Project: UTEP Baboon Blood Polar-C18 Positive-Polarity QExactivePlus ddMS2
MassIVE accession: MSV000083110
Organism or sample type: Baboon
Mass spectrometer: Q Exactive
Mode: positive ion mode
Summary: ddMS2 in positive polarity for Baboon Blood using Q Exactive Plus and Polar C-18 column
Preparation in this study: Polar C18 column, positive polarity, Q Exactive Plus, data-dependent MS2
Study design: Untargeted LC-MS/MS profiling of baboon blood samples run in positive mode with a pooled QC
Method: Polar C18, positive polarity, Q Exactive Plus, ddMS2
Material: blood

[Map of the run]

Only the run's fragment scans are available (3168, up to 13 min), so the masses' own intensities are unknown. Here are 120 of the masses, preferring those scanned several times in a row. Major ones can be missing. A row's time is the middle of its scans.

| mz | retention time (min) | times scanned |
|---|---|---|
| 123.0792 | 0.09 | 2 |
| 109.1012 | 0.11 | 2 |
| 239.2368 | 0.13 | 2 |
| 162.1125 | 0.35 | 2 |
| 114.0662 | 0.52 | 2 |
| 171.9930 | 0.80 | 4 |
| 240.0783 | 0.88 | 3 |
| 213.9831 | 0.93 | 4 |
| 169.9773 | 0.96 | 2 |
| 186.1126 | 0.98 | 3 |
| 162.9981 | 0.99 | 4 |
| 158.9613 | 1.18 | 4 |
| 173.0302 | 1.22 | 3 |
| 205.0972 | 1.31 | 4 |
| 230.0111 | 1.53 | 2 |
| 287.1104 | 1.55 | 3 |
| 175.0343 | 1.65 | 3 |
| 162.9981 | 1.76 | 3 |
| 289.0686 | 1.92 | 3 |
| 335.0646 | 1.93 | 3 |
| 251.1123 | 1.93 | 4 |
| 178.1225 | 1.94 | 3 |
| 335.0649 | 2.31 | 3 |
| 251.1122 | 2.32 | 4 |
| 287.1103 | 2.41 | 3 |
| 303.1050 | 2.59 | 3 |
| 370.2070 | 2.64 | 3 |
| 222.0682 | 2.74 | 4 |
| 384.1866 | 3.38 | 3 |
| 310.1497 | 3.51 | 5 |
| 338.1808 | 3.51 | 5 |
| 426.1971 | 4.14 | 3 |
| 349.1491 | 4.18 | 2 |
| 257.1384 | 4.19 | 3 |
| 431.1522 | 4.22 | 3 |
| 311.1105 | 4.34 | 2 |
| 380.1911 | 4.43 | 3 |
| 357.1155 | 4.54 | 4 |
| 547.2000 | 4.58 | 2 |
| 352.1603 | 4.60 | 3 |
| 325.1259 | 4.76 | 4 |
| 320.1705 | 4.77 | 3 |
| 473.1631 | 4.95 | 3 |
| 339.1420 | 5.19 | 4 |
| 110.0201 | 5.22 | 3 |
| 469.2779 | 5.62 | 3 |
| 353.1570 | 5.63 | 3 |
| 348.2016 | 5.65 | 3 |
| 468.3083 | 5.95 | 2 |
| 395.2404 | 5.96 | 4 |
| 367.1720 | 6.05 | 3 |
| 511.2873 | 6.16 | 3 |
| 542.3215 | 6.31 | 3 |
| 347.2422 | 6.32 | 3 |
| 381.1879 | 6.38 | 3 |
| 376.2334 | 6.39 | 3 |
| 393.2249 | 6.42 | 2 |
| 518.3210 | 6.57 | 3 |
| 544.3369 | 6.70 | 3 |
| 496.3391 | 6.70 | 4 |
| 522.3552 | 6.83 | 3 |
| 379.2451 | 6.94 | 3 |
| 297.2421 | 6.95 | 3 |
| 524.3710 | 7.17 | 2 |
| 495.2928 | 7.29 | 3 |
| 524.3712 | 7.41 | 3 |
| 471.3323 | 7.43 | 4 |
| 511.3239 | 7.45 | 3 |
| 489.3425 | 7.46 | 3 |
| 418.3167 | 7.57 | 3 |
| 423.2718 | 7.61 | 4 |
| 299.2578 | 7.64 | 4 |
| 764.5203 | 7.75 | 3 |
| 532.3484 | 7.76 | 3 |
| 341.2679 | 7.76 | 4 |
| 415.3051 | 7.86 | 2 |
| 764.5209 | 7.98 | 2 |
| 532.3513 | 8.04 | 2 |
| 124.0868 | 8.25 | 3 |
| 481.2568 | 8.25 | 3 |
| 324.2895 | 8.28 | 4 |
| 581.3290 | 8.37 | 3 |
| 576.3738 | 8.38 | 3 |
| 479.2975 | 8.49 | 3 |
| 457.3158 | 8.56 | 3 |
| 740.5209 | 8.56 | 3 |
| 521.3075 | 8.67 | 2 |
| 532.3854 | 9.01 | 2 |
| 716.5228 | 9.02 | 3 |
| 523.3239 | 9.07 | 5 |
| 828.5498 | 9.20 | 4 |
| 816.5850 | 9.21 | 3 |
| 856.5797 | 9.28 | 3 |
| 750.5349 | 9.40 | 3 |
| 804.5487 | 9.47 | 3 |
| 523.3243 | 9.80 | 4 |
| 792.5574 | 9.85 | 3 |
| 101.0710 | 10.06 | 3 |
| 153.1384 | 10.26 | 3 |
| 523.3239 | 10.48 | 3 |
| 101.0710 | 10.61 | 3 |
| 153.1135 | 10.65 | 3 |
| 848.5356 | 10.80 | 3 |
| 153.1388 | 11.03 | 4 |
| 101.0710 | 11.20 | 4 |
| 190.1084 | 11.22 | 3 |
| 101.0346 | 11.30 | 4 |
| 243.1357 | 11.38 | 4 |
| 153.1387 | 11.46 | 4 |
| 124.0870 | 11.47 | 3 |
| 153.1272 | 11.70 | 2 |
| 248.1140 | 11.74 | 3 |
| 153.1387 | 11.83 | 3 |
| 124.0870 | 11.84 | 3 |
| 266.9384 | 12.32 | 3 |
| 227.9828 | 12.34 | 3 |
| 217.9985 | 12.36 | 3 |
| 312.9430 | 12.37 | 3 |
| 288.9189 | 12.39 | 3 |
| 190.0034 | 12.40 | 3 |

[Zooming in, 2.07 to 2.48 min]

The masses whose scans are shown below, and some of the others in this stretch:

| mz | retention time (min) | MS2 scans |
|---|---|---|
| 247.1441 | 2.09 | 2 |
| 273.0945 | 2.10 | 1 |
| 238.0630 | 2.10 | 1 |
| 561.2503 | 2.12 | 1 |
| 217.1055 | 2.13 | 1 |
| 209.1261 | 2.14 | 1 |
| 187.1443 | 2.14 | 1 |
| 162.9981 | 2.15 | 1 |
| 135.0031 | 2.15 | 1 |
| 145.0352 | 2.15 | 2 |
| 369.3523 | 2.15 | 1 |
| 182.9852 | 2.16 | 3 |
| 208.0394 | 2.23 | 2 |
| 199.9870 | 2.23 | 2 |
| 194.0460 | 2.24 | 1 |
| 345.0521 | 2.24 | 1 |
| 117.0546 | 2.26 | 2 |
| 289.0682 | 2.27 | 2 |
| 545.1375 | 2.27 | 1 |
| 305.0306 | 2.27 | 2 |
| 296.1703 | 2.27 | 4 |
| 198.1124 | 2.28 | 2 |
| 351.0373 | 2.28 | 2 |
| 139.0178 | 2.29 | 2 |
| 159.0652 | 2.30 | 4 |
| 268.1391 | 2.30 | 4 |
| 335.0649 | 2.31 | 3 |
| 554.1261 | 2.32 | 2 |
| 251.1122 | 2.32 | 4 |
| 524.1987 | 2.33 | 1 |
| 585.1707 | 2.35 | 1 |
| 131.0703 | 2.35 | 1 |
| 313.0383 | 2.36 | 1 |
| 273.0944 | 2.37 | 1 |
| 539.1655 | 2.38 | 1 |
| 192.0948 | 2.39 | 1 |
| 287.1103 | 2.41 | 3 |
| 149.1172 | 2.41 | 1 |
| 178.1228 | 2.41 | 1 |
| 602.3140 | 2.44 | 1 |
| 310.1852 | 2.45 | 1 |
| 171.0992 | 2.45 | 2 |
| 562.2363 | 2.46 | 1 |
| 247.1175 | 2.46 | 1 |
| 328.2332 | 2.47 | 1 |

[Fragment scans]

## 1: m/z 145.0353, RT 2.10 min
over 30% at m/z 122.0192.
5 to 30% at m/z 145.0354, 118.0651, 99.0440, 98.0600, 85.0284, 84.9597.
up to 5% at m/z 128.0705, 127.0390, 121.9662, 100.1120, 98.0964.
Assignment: By mass alone: 99.0440 C5H7O2+, 85.0284 C4H5O2+. Formula: undetermined. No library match.

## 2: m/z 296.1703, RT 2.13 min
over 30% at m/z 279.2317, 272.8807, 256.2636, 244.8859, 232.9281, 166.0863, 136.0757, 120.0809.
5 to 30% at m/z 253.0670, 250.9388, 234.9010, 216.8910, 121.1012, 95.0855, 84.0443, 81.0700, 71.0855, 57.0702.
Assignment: Ion formula probably C12H26NO7+. The call may need more than this one scan.
Fragment ions:
- 57.0702 C4H9+
- 71.0855 C5H11+
- 81.0700 C6H9+
- 95.0855 C7H11+
- 121.1012 C9H13+
- 166.0863 C9H12NO2+

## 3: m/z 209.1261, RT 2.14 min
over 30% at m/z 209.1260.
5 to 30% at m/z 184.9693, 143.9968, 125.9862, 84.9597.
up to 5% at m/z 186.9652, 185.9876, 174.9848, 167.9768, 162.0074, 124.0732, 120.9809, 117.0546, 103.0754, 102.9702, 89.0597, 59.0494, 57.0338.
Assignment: Ion formula probably C9H18N2NaO2+. Another ion of the same compound would help confirm this.

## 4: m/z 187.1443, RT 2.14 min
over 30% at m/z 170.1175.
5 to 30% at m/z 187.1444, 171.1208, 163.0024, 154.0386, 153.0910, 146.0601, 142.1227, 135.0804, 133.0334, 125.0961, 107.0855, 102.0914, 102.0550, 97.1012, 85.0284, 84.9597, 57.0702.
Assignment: Ion formula probably C9H19N2O2+.
Fragment ions:
- 57.0702 C4H9+
- 85.0284 C4H5O2+
- 97.1012 C7H13+
- 102.0550 C4H8NO2+
- 102.0914 C5H12NO+
- 107.0855 C8H11+
- 125.0961 C8H13O+
- 142.1227 C8H16NO+
- 170.1175 C9H16NO2+
- 187.1444 C9H19N2O2+ (precursor)

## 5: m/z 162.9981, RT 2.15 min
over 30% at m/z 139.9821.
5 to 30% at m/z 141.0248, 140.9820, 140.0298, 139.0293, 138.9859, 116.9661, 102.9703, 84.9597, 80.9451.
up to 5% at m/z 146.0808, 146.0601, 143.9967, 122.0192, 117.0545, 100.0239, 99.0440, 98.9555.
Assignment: Reads as inorganic or metal-containing ion. A better scan would help confirm this.

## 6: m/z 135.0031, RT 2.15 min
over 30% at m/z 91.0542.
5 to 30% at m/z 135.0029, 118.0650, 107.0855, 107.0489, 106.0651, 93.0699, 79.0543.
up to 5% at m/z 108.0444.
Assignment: Formula: undetermined. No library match.

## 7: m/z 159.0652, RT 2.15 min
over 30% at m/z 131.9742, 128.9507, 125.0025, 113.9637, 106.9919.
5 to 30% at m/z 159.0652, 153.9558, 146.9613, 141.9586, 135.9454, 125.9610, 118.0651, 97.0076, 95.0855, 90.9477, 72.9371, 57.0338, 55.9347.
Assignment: Ion formula probably C7H11O4+. A better scan would help confirm this. Some main peaks are unassigned, so the spectrum may be mixed.

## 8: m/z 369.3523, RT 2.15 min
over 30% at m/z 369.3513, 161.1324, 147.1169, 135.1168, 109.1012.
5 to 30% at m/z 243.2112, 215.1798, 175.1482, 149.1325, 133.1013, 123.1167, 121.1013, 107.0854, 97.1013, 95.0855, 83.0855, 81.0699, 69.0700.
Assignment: Composition C27H45+; not identified further. Class: Steroids and steroid derivatives.
Fragment ions:
- 69.0700 C5H9+
- 81.0699 C6H9+
- 83.0855 C6H11+
- 95.0855 C7H11+
- 97.1013 C7H13+
- 107.0854 C8H11+
- 109.1012 C8H13+
- 121.1013 C9H13+
- 123.1167 C9H15+
- 133.1013 C10H13+
- 135.1168 C10H15+
- 147.1169 C11H15+
- 149.1325 C11H17+
- 161.1324 C12H17+
- 175.1482 C13H19+
- 215.1798 C16H23+
- 243.2112 C18H27+
- 369.3513 C27H45+ (precursor)

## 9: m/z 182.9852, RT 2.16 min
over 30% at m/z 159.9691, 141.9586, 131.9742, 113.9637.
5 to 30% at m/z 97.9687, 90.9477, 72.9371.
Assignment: Reads as inorganic or metal-containing ion.

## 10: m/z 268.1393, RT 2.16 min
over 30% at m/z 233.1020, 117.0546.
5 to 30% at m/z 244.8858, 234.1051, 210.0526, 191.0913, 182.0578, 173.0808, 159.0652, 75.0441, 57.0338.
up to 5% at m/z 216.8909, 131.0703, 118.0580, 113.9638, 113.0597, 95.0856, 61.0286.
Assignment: Ion C10H22NO7+, likely [M+NH4]+ of C10H18O7; structure open.
Possible structures for C10H18O7 [M+NH4]+ (probability):
- CC(=O)OCC(CO)OC(CO)COC(C)=O 0.15
- [3-(3-acetyloxy-2-hydroxypropoxy)-2-hydroxypropyl] acetate, CC(=O)OCC(O)COCC(O)COC(C)=O 0.05
- CC(=O)OC(CO)COCC(CO)OC(C)=O 0.05
- [3-(2-acetyloxy-3-hydroxypropoxy)-2-hydroxypropyl] acetate, CC(=O)OCC(O)COCC(CO)OC(C)=O 0.04
- something else 0.71
Fragment ions:
- 57.0338 C3H5O+
- 75.0441 C3H7O2+
- 113.0597 C6H9O2+
- 117.0546 C5H9O3+
- 131.0703 C6H11O3+
- 159.0652 C7H11O4+
- 173.0808 C8H13O4+
- 191.0913 C8H15O5+
- 233.1020 C10H17O6+

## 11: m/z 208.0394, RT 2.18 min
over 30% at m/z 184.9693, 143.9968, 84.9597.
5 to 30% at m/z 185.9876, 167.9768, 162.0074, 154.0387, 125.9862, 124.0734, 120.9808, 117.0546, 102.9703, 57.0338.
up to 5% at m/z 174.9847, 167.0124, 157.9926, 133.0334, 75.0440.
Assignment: Reads as calcium adduct ion (CaC7H10N3O2+).

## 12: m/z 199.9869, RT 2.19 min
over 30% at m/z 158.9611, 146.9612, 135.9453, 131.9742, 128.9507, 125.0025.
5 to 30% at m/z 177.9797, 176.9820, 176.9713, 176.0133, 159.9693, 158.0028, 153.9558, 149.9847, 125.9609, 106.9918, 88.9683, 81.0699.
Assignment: Reads as iron adduct ion (FeC5H8N2O3+).

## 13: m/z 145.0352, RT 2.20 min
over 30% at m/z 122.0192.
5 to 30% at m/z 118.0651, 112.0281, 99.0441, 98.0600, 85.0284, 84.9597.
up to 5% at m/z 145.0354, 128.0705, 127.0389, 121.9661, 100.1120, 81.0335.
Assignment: By mass alone: 99.0441 C5H7O2+, 85.0284 C4H5O2+. Formula: undetermined. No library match.

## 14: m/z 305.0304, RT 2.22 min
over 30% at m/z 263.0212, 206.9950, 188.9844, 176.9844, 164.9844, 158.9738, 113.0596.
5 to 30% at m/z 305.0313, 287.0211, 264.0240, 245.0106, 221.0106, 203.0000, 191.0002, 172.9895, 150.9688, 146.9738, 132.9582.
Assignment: Losses from the precursor: H2O to 287.0211, C2H2O to 263.0212, C2H4O2 to 245.0106, C6H10O4 to 158.9738. Formula: undetermined. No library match.

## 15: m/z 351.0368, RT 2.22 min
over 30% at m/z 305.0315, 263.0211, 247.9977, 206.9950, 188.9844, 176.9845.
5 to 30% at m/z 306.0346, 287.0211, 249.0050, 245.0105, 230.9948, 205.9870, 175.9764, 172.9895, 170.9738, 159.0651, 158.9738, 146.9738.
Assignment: Losses from the precursor: CH2O2 to 305.0315, CH2O2 + H2O to 287.0211, C6H10O5 to 188.9844, C6H12O6 to 170.9738. By mass alone: 159.0651 C7H11O4+. Ranked ion formulas (unconfirmed): C10H18NaO8P2+ 0.32. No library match.

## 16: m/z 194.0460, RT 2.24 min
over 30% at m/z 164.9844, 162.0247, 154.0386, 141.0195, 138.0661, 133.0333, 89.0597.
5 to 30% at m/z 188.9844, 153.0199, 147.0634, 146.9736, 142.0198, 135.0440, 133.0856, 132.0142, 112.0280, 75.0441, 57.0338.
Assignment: Reads as calcium adduct ion (CaC6H13NO2Na+).

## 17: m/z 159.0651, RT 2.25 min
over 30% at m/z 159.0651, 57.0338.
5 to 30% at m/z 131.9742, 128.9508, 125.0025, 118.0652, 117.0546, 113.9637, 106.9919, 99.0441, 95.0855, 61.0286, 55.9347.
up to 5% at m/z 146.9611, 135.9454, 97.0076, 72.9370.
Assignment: Ion formula probably C7H11O4+. Possibly formed in the source.
Fragment ions:
- 57.0338 C3H5O+
- 61.0286 C2H5O2+
- 99.0441 C5H7O2+
- 117.0546 C5H9O3+
- 159.0651 C7H11O4+ (precursor)

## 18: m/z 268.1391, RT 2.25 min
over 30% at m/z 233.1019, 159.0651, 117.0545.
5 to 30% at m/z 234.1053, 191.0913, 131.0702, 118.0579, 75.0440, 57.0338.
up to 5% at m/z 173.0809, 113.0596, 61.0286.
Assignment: Ion C10H22NO7+, likely [M+NH4]+ of C10H18O7; structure open.
Possible structures for C10H18O7 [M+NH4]+ (probability):
- CC(=O)OCC(CO)OC(CO)COC(C)=O 0.16
- [2-acetyloxy-3-(2,3-dihydroxypropoxy)propyl] acetate, CC(=O)OCC(COCC(O)CO)OC(C)=O 0.09
- [3-(3-acetyloxy-2-hydroxypropoxy)-2-hydroxypropyl] acetate, CC(=O)OCC(O)COCC(O)COC(C)=O 0.05
- CC(=O)OCC(COC(CO)CO)OC(C)=O (in silico) 0.04
- [3-(2-acetyloxy-3-hydroxypropoxy)-2-hydroxypropyl] acetate, CC(=O)OCC(O)COCC(CO)OC(C)=O 0.04
- something else 0.62
Fragment ions:
- 57.0338 C3H5O+
- 75.0440 C3H7O2+
- 117.0545 C5H9O3+
- 131.0702 C6H11O3+
- 159.0651 C7H11O4+
- 173.0809 C8H13O4+
- 191.0913 C8H15O5+
- 233.1019 C10H17O6+

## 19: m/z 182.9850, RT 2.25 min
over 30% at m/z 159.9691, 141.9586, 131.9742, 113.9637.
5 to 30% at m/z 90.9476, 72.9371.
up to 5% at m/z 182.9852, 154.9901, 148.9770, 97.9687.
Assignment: Reads as inorganic or metal-containing ion.

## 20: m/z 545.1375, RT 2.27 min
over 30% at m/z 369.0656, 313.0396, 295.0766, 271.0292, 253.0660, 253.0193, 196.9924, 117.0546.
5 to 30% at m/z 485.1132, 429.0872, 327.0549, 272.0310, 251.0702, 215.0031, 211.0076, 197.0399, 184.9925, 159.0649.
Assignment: By mass alone: 117.0546 C5H9O3+. Ranked ion formulas (unconfirmed): C18H30N2O15P+ 0.27; C23H26N2NaO12+ 0.08. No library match.

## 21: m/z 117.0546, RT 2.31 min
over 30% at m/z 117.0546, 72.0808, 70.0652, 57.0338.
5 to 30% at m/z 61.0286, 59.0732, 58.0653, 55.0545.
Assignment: Losses from the precursor: C2H4O2 to 57.0338. By mass alone: 61.0286 C2H5O2+, 57.0338 C3H5O+, 55.0545 C4H7+. Formula: undetermined. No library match.

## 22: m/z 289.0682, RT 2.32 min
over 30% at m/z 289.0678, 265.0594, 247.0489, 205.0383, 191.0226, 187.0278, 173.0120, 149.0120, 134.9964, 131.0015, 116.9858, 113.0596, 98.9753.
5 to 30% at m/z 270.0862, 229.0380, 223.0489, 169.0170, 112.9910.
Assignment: Composition C10H18KO7+; not identified further. Another ion of the same compound would help confirm this. Some main peaks are unassigned, so the spectrum may be mixed.

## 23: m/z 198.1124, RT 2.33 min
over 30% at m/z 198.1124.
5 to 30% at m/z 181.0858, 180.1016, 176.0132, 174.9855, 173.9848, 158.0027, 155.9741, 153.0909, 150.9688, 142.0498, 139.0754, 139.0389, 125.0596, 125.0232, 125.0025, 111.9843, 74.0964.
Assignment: Ion formula probably C10H16NO3+. A better scan would help confirm this.
Fragment ions:
- 74.0964 C4H12N+
- 125.0232 C6H5O3+
- 125.0596 C7H9O2+
- 139.0389 C7H7O3+
- 139.0754 C8H11O2+
- 142.0498 C6H8NO3+
- 153.0909 C9H13O2+
- 180.1016 C10H14NO2+
- 181.0858 C10H13O3+
- 198.1124 C10H16NO3+ (precursor)

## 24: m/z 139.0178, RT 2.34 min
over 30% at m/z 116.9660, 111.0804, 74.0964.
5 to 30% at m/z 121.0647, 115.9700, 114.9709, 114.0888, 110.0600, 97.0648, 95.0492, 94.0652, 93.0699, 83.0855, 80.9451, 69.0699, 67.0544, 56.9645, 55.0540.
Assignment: Formula: undetermined. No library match.

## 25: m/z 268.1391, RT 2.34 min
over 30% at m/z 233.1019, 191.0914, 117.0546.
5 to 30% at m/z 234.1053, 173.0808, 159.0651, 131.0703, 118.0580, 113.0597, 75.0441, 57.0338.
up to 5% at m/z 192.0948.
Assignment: Ion C10H22NO7+, likely [M+NH4]+ of C10H18O7; structure open.
Possible structures for C10H18O7 [M+NH4]+ (probability):
- CC(=O)OCC(CO)OC(CO)COC(C)=O 0.16
- [2-acetyloxy-3-(2,3-dihydroxypropoxy)propyl] acetate, CC(=O)OCC(COCC(O)CO)OC(C)=O 0.09
- [3-(3-acetyloxy-2-hydroxypropoxy)-2-hydroxypropyl] acetate, CC(=O)OCC(O)COCC(O)COC(C)=O 0.05
- CC(=O)OCC(COC(CO)CO)OC(C)=O (in silico) 0.04
- [3-(2-acetyloxy-3-hydroxypropoxy)-2-hydroxypropyl] acetate, CC(=O)OCC(O)COCC(CO)OC(C)=O 0.04
- something else 0.62
Fragment ions:
- 57.0338 C3H5O+
- 75.0441 C3H7O2+
- 113.0597 C6H9O2+
- 117.0546 C5H9O3+
- 131.0703 C6H11O3+
- 159.0651 C7H11O4+
- 173.0808 C8H13O4+
- 191.0914 C8H15O5+
- 233.1019 C10H17O6+

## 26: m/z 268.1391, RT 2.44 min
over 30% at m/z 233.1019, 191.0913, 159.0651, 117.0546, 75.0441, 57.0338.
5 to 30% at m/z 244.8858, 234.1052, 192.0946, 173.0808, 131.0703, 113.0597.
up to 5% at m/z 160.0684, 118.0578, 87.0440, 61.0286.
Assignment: Ion C10H22NO7+, likely [M+NH4]+ of C10H18O7; structure open.
Possible structures for C10H18O7 [M+NH4]+ (probability):
- CC(=O)OCC(CO)OC(CO)COC(C)=O 0.16
- [2-acetyloxy-3-(2,3-dihydroxypropoxy)propyl] acetate, CC(=O)OCC(COCC(O)CO)OC(C)=O 0.09
- [3-(3-acetyloxy-2-hydroxypropoxy)-2-hydroxypropyl] acetate, CC(=O)OCC(O)COCC(O)COC(C)=O 0.05
- CC(=O)OCC(COC(CO)CO)OC(C)=O (in silico) 0.04
- [3-(2-acetyloxy-3-hydroxypropoxy)-2-hydroxypropyl] acetate, CC(=O)OCC(O)COCC(CO)OC(C)=O 0.04
- something else 0.62
Fragment ions:
- 57.0338 C3H5O+
- 75.0441 C3H7O2+
- 113.0597 C6H9O2+
- 117.0546 C5H9O3+
- 131.0703 C6H11O3+
- 159.0651 C7H11O4+
- 173.0808 C8H13O4+
- 191.0913 C8H15O5+
- 233.1019 C10H17O6+

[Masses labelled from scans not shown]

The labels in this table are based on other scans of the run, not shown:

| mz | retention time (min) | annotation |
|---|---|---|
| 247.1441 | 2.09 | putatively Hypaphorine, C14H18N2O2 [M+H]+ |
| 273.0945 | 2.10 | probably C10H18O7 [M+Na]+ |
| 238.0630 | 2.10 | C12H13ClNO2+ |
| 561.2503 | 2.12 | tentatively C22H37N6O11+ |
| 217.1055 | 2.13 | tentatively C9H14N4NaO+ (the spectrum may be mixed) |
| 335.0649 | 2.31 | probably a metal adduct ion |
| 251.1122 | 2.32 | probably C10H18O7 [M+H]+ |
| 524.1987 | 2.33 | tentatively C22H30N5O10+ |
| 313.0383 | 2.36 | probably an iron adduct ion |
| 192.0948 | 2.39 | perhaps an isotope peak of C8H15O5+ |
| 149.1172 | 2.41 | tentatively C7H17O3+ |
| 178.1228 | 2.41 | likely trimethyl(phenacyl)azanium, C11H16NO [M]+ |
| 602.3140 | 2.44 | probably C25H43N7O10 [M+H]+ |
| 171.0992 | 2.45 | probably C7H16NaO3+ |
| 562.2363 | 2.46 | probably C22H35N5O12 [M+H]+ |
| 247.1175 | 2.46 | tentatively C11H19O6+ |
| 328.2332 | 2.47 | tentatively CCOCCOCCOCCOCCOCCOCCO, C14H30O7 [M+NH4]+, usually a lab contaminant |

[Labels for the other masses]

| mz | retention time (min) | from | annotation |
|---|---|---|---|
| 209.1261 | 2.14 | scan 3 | tentatively C9H18N2NaO2+ |
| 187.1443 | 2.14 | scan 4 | tentatively C9H19N2O2+ |
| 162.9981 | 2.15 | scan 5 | probably an inorganic or metal-containing ion |
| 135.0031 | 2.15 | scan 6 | no label |
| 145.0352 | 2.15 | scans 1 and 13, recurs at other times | no label (perhaps background, or a peak's tail) |
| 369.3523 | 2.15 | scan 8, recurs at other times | C27H45+ (perhaps background, or a peak's tail) |
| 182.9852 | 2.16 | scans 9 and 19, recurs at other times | probably an inorganic or metal-containing ion (perhaps background, or a peak's tail) |
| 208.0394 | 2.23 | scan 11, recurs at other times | probably a calcium adduct ion (perhaps background, or a peak's tail) |
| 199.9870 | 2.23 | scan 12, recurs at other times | probably an iron adduct ion (perhaps background, or a peak's tail) |
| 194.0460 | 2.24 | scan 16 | probably a calcium adduct ion |
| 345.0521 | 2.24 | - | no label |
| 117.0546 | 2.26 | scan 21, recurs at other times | no label (perhaps background, or a peak's tail) |
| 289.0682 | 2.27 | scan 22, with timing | probably [M+K]+ of the molecule that gives 251.1122 (C10H18O7) |
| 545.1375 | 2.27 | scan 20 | no label |
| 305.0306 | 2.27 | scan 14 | no label |
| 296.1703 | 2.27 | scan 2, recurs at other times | tentatively C12H26NO7+ (perhaps background, or a peak's tail) |
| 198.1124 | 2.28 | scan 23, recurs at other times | tentatively C10H16NO3+ (perhaps background, or a peak's tail) |
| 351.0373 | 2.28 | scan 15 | no label |
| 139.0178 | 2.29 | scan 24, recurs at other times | no label (perhaps background, or a peak's tail) |
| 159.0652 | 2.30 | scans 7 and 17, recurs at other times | tentatively C7H11O4+ (the spectrum may be mixed) (perhaps background, or a peak's tail) |
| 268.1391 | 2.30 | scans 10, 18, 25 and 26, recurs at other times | probably C10H18O7 [M+NH4]+ (perhaps background, or a peak's tail) |
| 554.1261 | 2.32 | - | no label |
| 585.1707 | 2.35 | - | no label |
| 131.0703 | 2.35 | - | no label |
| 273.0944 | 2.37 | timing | probably [M+Na]+ of the molecule that gives 251.1122 (C10H18O7) |
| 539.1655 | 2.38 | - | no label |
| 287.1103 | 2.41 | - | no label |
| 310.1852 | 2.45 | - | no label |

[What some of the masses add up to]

- At 2.32 min, 3 masses probably come from one molecule, C10H18O7: 251.1122 [M+H]+, 273.0944 [M+Na]+ and 289.0682 [M+K]+.